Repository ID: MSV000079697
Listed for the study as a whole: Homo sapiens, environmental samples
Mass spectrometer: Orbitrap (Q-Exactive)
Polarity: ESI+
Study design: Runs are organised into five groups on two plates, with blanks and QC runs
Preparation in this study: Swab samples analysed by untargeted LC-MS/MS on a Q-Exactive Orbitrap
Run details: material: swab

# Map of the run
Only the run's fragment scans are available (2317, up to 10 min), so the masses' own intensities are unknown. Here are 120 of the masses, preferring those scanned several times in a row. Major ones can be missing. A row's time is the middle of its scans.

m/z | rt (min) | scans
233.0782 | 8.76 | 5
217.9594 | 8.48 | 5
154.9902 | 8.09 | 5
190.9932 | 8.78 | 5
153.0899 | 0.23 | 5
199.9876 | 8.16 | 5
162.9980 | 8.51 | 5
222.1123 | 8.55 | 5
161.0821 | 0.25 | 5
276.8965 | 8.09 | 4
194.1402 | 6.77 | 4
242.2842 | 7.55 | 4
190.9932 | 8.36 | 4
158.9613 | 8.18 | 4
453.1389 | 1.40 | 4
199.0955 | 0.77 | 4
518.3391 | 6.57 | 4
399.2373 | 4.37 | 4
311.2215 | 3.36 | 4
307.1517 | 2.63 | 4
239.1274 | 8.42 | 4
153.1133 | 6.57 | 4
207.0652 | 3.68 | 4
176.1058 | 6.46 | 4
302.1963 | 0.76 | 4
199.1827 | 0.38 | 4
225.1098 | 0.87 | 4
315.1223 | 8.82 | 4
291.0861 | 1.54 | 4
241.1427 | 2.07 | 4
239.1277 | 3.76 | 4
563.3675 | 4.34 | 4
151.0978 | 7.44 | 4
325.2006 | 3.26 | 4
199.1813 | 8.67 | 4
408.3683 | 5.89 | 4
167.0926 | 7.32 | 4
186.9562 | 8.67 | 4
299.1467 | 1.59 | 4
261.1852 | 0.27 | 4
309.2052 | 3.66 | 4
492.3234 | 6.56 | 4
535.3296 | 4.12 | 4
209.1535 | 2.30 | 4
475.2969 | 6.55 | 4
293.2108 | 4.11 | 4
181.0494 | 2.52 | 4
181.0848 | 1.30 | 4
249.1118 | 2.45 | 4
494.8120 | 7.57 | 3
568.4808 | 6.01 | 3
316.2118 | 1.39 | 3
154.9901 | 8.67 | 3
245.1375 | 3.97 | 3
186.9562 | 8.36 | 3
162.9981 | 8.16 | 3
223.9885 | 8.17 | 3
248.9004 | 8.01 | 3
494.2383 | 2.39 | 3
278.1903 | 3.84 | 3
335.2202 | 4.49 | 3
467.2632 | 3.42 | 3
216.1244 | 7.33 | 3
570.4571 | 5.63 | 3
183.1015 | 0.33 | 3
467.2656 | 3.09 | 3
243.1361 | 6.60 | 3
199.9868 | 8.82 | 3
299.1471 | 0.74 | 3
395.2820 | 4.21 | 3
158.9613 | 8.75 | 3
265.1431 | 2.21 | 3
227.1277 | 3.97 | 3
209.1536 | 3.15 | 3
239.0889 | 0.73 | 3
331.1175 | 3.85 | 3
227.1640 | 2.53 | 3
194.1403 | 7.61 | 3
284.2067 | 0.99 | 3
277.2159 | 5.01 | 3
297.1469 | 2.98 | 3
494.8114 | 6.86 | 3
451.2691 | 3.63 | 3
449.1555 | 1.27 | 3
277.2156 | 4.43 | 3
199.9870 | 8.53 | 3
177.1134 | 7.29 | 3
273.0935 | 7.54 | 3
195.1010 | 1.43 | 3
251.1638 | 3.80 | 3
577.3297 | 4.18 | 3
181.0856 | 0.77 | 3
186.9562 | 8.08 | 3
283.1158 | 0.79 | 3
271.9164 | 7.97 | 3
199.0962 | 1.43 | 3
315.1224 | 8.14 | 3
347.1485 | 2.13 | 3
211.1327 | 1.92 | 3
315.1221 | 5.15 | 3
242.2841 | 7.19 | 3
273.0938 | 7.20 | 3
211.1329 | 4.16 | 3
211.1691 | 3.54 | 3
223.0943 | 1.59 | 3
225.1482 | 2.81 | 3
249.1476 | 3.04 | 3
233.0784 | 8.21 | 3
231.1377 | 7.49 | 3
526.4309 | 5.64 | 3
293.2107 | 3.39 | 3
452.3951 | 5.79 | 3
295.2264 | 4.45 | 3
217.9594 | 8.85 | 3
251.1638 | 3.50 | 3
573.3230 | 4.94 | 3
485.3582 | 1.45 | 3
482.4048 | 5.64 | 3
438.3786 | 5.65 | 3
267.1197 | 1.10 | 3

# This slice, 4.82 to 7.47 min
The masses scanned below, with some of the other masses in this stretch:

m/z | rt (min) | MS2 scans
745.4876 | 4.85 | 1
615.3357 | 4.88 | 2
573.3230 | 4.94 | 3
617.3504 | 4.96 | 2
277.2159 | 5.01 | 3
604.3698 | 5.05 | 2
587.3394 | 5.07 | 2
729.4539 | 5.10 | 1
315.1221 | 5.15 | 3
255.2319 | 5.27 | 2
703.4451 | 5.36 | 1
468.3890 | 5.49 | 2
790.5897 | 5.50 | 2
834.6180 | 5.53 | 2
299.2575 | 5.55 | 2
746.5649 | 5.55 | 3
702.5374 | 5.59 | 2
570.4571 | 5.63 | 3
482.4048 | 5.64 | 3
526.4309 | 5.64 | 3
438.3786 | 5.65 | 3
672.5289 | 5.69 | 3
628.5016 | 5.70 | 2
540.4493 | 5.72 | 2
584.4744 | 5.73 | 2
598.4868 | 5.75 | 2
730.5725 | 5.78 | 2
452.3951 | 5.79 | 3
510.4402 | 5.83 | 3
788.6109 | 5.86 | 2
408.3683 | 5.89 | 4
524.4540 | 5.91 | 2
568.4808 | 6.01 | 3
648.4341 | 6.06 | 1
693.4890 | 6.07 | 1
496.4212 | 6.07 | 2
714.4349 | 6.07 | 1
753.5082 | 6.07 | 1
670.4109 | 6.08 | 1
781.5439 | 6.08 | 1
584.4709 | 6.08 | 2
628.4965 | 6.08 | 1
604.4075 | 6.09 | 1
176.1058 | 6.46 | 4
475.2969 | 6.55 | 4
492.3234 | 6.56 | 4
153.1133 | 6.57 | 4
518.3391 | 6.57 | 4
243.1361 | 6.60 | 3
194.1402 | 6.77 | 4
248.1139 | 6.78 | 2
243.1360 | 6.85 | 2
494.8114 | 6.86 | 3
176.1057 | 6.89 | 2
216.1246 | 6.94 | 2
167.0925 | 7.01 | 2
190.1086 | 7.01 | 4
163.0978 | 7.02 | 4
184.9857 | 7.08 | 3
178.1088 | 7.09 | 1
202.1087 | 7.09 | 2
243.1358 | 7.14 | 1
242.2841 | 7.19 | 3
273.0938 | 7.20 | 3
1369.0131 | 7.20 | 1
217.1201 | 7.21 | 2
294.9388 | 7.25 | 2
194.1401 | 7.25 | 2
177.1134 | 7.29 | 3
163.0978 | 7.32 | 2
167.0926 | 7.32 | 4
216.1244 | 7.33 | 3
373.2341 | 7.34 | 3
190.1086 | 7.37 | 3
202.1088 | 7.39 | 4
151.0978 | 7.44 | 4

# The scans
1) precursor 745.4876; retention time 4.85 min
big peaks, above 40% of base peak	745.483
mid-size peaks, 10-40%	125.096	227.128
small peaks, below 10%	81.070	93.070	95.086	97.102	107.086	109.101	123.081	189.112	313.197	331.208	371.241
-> By mass alone: 109.101 C8H13+, 107.086 C8H11+, 97.102 C7H13+, 95.086 C7H11+, 93.070 C7H9+, 81.070 C6H9+.

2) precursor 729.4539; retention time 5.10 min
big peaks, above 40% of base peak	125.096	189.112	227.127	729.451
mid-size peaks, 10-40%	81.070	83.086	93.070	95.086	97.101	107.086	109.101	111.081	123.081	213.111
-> By mass alone: 111.081 C7H11O+, 109.101 C8H13+, 107.086 C8H11+, 97.101 C7H13+, 95.086 C7H11+, 93.070 C7H9+, 83.086 C6H11+, 81.070 C6H9+. Formula candidates: C35H70O13P+, score 0.24; C37H65N2O12+, score 0.12; C40H66NaO10+, score 0.10.

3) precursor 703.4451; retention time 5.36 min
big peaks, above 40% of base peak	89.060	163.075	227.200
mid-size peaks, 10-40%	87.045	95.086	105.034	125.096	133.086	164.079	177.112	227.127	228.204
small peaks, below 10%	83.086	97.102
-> By mass alone: 133.086 C6H13O3+, 97.102 C7H13+, 95.086 C7H11+, 89.060 C4H9O2+, 87.045 C4H7O2+, 83.086 C6H11+. Commonly read as 133.086 (polyethylene glycol unit), 89.060 (polyethylene glycol unit), though other structures fit.

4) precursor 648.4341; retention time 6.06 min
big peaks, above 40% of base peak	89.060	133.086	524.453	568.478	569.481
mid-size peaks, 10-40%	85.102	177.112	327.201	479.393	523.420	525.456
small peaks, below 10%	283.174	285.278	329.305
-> Losses from the precursor: SO3 to 568.478. By mass alone: 133.086 C6H13O3+, 89.060 C4H9O2+, 85.102 C6H13+. Commonly read as 133.086 (polyethylene glycol unit), 89.060 (polyethylene glycol unit), though other structures fit.

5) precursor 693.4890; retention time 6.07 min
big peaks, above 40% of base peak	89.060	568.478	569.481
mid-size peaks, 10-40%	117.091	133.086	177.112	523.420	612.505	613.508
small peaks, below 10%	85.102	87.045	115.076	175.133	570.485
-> By mass alone: 133.086 C6H13O3+, 117.091 C6H13O2+, 115.076 C6H11O2+, 89.060 C4H9O2+, 87.045 C4H7O2+, 85.102 C6H13+. Commonly read as 133.086 (polyethylene glycol unit), 89.060 (polyethylene glycol unit), though other structures fit.

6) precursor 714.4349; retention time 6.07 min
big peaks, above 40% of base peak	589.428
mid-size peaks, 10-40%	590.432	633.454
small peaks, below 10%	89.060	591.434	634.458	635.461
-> Formula candidates: C37H65NO10P+, score 0.09.

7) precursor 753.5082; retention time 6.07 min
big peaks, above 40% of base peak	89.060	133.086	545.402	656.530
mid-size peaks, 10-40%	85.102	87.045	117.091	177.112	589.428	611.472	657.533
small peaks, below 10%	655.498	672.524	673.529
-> By mass alone: 133.086 C6H13O3+, 117.091 C6H13O2+, 89.060 C4H9O2+, 87.045 C4H7O2+, 85.102 C6H13+. Commonly read as 133.086 (polyethylene glycol unit), 89.060 (polyethylene glycol unit), though other structures fit.

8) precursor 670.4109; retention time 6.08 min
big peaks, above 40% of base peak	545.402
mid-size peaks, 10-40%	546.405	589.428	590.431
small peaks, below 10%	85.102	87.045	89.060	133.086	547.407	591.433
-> By mass alone: 133.086 C6H13O3+, 89.060 C4H9O2+.

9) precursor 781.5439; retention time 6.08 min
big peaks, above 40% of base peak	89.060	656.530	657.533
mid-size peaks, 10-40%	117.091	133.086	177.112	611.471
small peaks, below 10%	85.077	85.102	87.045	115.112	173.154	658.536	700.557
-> By mass alone: 133.086 C6H13O3+, 117.091 C6H13O2+, 115.112 C7H15O+, 89.060 C4H9O2+, 87.045 C4H7O2+, 85.102 C6H13+, 85.077 C4H9N2+. Commonly read as 133.086 (polyethylene glycol unit), 89.060 (polyethylene glycol unit), though other structures fit.

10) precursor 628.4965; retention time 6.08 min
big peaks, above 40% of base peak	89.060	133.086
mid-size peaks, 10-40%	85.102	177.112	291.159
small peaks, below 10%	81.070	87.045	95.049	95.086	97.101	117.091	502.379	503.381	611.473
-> C32H70NO10+; most likely C32H66O10 as [M+NH4]+. No structure assigned. A better scan would help confirm this.
Annotated peaks: 81.070 C6H9+; 85.102 C6H13+; 87.045 C4H7O2+; 89.060 C4H9O2+; 95.049 C6H7O+; 95.086 C7H11+; 97.101 C7H13+; 117.091 C6H13O2+; 133.086 C6H13O3+; 177.112 C8H17O4+; 291.159 C17H23O4+; 611.473 C32H67O10+

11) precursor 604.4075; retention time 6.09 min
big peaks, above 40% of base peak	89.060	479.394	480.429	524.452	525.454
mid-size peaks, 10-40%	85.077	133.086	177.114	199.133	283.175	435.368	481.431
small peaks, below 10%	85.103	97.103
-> Tentative composition C28H62NO10S+. The call may need more than this one scan.
Structure candidates for C28H58O10S [M+NH4]+, most likely first: CCCCCCCCCCCCCCCCOCCOCCOCCOCCOCCOCCOS(=O)(=O)O 30%; other 70%
Annotated peaks: 89.060 C4H9O2+; 133.086 C6H13O3+; 177.114 C11H15NO+•; 199.133 C11H19O3+; 283.175 C12H27O7+; 435.368 C24H51O6+; 479.394 C26H55O7+

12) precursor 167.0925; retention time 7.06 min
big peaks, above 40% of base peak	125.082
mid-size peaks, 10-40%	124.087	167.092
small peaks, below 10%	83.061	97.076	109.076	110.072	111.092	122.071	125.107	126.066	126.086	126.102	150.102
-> C7H11N4O+; most likely C7H10N4O as [M+H]+. No structure assigned. Likely class: Organonitrogen compounds.
Structure candidates for C7H10N4O [M+H]+, most likely first: CC(=O)Nc1nc(C)nc(C)n1 (in silico) 6%; CC(=O)Nc1nnc(C)c(C)n1 (in silico) 5%; N-[6-(methylamino)pyrimidin-4-yl]acetamide, CNc1cc(NC(C)=O)ncn1 4%; other 85%
Annotated peaks: 109.076 C6H9N2+; 124.087 C6H10N3+; 125.082 C5H9N4+; 167.092 precursor

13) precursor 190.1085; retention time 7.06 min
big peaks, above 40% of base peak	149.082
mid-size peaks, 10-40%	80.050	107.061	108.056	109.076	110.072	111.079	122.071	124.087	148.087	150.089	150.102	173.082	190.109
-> The ion is C9H12N5+.
Annotated peaks: 80.050 C5H6N+; 107.061 C6H7N2+; 108.056 C5H6N3+; 109.076 C6H9N2+; 110.072 C5H8N3+; 122.071 C6H8N3+; 124.087 C6H10N3+; 148.087 C8H10N3+; 149.082 C7H9N4+; 150.102 C8H12N3+; 173.082 C9H9N4+; 190.109 precursor

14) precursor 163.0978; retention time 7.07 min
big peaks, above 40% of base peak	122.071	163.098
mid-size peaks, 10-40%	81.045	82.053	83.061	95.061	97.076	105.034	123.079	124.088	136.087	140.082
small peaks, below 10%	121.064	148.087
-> The ion is C8H11N4+.
Annotated peaks: 81.045 C4H5N2+; 83.061 C4H7N2+; 95.061 C5H7N2+; 97.076 C5H9N2+; 122.071 C6H8N3+; 124.088 C6H10N3+; 136.087 C7H10N3+; 163.098 precursor

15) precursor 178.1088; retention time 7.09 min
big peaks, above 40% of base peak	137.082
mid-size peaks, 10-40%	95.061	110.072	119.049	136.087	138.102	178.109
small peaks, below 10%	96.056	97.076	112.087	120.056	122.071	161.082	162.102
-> The ion is C8H12N5+.
Annotated peaks: 95.061 C5H7N2+; 96.056 C4H6N3+; 97.076 C5H9N2+; 110.072 C5H8N3+; 112.087 C5H10N3+; 120.056 C6H6N3+; 122.071 C6H8N3+; 136.087 C7H10N3+; 137.082 C6H9N4+; 138.102 C7H12N3+; 161.082 C8H9N4+; 178.109 precursor

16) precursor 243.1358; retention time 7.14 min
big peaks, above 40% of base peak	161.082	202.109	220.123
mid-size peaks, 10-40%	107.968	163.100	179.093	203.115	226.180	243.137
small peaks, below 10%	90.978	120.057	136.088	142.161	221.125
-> The ion is C12H15N6+. Another ion of the same compound would help confirm this.
Annotated peaks: 161.082 C8H9N4+; 202.109 C10H12N5+; 243.137 precursor

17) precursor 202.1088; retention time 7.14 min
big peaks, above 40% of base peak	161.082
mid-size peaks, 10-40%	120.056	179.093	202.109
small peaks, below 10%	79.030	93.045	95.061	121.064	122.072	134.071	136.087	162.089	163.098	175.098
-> The ion is C10H12N5+.
Annotated peaks: 79.030 C4H3N2+; 93.045 C5H5N2+; 120.056 C6H6N3+; 122.072 C6H8N3+; 134.071 C7H8N3+; 161.082 C8H9N4+; 202.109 precursor

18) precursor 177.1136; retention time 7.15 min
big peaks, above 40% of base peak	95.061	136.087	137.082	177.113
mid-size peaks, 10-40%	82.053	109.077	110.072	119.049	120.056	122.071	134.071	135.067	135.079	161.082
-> Tentative composition C9H13N4+.
Annotated peaks: 95.061 C5H7N2+; 109.077 C6H9N2+; 110.072 C5H8N3+; 120.056 C6H6N3+; 122.071 C6H8N3+; 134.071 C7H8N3+; 136.087 C7H10N3+; 137.082 C6H9N4+; 161.082 C8H9N4+; 177.113 precursor

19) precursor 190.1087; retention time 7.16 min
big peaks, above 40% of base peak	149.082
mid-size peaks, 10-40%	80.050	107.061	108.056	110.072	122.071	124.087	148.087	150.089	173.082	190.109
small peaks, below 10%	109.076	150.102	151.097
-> The ion is C9H12N5+.
Annotated peaks: 80.050 C5H6N+; 107.061 C6H7N2+; 108.056 C5H6N3+; 109.076 C6H9N2+; 110.072 C5H8N3+; 122.071 C6H8N3+; 124.087 C6H10N3+; 148.087 C8H10N3+; 149.082 C7H9N4+; 150.102 C8H12N3+; 151.097 C7H11N4+; 173.082 C9H9N4+; 190.109 precursor

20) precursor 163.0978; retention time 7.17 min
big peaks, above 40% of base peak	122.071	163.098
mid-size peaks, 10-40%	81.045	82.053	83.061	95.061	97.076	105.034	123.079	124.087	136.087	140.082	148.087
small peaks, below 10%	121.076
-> The ion is C8H11N4+.
Annotated peaks: 81.045 C4H5N2+; 83.061 C4H7N2+; 95.061 C5H7N2+; 97.076 C5H9N2+; 121.076 C7H9N2+; 122.071 C6H8N3+; 124.087 C6H10N3+; 136.087 C7H10N3+; 163.098 precursor

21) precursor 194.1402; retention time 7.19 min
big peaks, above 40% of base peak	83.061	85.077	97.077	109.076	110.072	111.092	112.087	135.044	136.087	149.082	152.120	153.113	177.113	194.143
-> The ion is C9H16N5+.
Annotated peaks: 83.061 C4H7N2+; 85.077 C4H9N2+; 97.077 C5H9N2+; 109.076 C6H9N2+; 110.072 C5H8N3+; 111.092 C6H11N2+; 112.087 C5H10N3+; 136.087 C7H10N3+; 149.082 C7H9N4+; 153.113 C7H13N4+; 194.143 precursor

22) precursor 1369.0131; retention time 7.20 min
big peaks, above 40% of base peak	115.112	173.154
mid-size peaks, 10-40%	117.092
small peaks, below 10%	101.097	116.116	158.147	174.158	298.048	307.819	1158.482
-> By mass alone: 117.092 C6H13O2+, 115.112 C7H15O+.

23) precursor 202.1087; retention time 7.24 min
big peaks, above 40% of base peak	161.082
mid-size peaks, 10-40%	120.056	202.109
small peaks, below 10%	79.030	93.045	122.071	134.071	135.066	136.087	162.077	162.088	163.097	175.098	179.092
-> The ion is C10H12N5+.
Annotated peaks: 79.030 C4H3N2+; 93.045 C5H5N2+; 120.056 C6H6N3+; 122.071 C6H8N3+; 134.071 C7H8N3+; 136.087 C7H10N3+; 161.082 C8H9N4+; 162.077 C7H8N5+; 163.097 C8H11N4+; 175.098 C9H11N4+; 202.109 precursor

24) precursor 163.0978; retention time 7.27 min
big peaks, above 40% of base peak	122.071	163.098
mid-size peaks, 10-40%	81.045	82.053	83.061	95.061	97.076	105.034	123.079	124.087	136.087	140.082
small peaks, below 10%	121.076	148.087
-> The ion is C8H11N4+.
Annotated peaks: 81.045 C4H5N2+; 83.061 C4H7N2+; 95.061 C5H7N2+; 97.076 C5H9N2+; 121.076 C7H9N2+; 122.071 C6H8N3+; 124.087 C6H10N3+; 136.087 C7H10N3+; 163.098 precursor

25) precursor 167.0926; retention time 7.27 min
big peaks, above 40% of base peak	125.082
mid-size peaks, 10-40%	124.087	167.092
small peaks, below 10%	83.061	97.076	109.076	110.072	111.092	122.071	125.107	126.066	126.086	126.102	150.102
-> C7H11N4O+; most likely C7H10N4O as [M+H]+. No structure assigned.
Structure candidates for C7H10N4O [M+H]+, most likely first: CC(=O)Nc1nc(C)nc(C)n1 (in silico) 6%; CC(=O)Nc1nnc(C)c(C)n1 (in silico) 5%; N-[6-(methylamino)pyrimidin-4-yl]acetamide, CNc1cc(NC(C)=O)ncn1 4%; other 85%
Annotated peaks: 109.076 C6H9N2+; 124.087 C6H10N3+; 125.082 C5H9N4+; 167.092 precursor

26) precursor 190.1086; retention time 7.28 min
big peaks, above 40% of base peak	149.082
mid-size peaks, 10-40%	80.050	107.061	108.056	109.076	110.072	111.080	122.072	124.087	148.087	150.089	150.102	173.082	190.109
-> The ion is C9H12N5+.
Annotated peaks: 80.050 C5H6N+; 107.061 C6H7N2+; 108.056 C5H6N3+; 109.076 C6H9N2+; 110.072 C5H8N3+; 122.072 C6H8N3+; 124.087 C6H10N3+; 148.087 C8H10N3+; 149.082 C7H9N4+; 150.102 C8H12N3+; 173.082 C9H9N4+; 190.109 precursor

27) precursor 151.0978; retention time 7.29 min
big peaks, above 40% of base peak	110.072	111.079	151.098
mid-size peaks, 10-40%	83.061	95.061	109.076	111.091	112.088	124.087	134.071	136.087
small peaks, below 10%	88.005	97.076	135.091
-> The ion is C7H11N4+.
Annotated peaks: 83.061 C4H7N2+; 95.061 C5H7N2+; 97.076 C5H9N2+; 109.076 C6H9N2+; 110.072 C5H8N3+; 111.091 C6H11N2+; 112.088 C5H10N3+; 124.087 C6H10N3+; 134.071 C7H8N3+; 151.098 precursor

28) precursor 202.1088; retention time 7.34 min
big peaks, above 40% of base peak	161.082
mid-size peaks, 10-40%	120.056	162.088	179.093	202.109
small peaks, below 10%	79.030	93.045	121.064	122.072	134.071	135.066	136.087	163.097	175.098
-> The ion is C10H12N5+.
Annotated peaks: 79.030 C4H3N2+; 93.045 C5H5N2+; 120.056 C6H6N3+; 122.072 C6H8N3+; 134.071 C7H8N3+; 136.087 C7H10N3+; 161.082 C8H9N4+; 163.097 C8H11N4+; 175.098 C9H11N4+; 202.109 precursor

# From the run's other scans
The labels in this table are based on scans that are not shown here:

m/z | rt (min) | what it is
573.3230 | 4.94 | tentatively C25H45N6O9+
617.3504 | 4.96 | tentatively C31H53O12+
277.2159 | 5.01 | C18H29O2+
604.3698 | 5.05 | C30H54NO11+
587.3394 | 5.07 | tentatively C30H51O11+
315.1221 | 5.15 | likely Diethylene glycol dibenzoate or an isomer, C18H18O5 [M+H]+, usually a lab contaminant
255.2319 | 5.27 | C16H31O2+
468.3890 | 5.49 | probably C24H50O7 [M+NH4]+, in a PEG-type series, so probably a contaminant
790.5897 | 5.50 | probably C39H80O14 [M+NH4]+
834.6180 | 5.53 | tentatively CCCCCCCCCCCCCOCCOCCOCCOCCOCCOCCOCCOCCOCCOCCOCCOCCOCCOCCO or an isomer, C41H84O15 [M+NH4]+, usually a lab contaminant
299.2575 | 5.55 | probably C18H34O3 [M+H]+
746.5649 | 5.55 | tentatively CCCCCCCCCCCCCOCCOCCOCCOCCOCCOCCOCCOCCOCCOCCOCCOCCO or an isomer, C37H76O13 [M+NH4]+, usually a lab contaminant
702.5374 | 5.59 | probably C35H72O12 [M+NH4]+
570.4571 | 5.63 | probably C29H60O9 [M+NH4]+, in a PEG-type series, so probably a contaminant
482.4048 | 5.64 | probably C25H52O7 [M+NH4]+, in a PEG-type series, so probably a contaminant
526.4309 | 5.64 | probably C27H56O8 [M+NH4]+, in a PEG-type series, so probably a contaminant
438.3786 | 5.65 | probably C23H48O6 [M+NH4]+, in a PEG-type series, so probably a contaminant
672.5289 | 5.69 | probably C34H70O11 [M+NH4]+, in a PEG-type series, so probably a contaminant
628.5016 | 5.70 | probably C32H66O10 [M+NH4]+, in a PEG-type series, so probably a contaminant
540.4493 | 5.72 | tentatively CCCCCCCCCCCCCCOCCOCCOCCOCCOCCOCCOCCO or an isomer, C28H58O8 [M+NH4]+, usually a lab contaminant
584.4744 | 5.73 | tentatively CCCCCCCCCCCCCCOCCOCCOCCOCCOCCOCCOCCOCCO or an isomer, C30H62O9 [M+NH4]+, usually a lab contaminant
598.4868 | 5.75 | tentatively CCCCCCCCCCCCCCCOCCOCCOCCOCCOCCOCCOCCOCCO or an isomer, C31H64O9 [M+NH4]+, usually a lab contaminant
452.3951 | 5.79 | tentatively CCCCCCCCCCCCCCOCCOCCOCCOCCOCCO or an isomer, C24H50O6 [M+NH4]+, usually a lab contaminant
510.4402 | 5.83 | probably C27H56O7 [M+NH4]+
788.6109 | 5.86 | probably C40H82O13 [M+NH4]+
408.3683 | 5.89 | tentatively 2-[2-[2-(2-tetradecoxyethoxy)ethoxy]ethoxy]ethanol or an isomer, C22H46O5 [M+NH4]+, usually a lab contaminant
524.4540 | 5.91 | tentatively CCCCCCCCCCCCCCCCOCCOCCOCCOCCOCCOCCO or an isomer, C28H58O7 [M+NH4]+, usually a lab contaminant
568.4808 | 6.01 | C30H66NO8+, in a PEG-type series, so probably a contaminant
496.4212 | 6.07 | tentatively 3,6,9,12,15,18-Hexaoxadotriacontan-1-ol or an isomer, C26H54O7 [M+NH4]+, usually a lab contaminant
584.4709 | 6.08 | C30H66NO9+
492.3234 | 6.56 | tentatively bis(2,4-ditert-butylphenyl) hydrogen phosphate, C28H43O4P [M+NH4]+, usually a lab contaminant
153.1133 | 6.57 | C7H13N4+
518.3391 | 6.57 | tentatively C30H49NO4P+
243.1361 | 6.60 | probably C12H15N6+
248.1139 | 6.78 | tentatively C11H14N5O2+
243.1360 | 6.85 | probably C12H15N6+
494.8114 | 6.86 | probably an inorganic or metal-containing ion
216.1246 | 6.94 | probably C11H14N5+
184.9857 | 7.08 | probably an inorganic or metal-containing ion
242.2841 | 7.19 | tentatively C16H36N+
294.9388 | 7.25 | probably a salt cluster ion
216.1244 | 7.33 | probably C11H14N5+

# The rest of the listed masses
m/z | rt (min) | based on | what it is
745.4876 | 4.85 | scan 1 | no label
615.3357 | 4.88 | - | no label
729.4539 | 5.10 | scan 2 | no label
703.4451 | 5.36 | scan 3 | no label
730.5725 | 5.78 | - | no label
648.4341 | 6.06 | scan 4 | no label
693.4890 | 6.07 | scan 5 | no label
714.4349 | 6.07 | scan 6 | no label
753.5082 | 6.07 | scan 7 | no label
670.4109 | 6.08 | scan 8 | no label
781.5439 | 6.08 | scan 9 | no label
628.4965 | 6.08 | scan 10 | probably C32H66O10 [M+NH4]+
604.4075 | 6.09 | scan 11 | tentatively C28H62NO10S+
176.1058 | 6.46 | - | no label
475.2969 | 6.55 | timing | probably [M+H]+ of the molecule that gives 492.3234 (C28H43O4P), usually a lab contaminant
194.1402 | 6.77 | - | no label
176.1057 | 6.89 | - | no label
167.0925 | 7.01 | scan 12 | probably C7H10N4O [M+H]+
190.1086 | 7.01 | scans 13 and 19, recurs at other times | C9H12N5+ (perhaps background, or a peak's tail)
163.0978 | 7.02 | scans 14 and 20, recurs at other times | C8H11N4+ (perhaps background, or a peak's tail)
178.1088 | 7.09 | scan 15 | C8H12N5+
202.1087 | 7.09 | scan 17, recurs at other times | C10H12N5+ (perhaps background, or a peak's tail)
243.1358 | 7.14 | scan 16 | probably C12H15N6+
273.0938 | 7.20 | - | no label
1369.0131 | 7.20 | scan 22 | no label
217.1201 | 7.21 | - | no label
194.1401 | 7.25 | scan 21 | C9H16N5+
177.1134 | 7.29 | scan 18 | tentatively C9H13N4+
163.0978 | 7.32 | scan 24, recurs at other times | C8H11N4+ (perhaps background, or a peak's tail)
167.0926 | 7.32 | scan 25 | probably C7H10N4O [M+H]+
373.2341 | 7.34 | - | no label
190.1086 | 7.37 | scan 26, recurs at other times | C9H12N5+ (perhaps background, or a peak's tail)
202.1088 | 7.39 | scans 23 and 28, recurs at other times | C10H12N5+ (perhaps background, or a peak's tail)
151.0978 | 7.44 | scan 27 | C7H11N4+

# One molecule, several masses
- At 6.56 min, 2 masses probably come from one molecule, tentatively bis(2,4-ditert-butylphenyl) hydrogen phosphate (C28H43O4P), usually a lab contaminant: 492.3234 [M+NH4]+ and 475.2969 [M+H]+.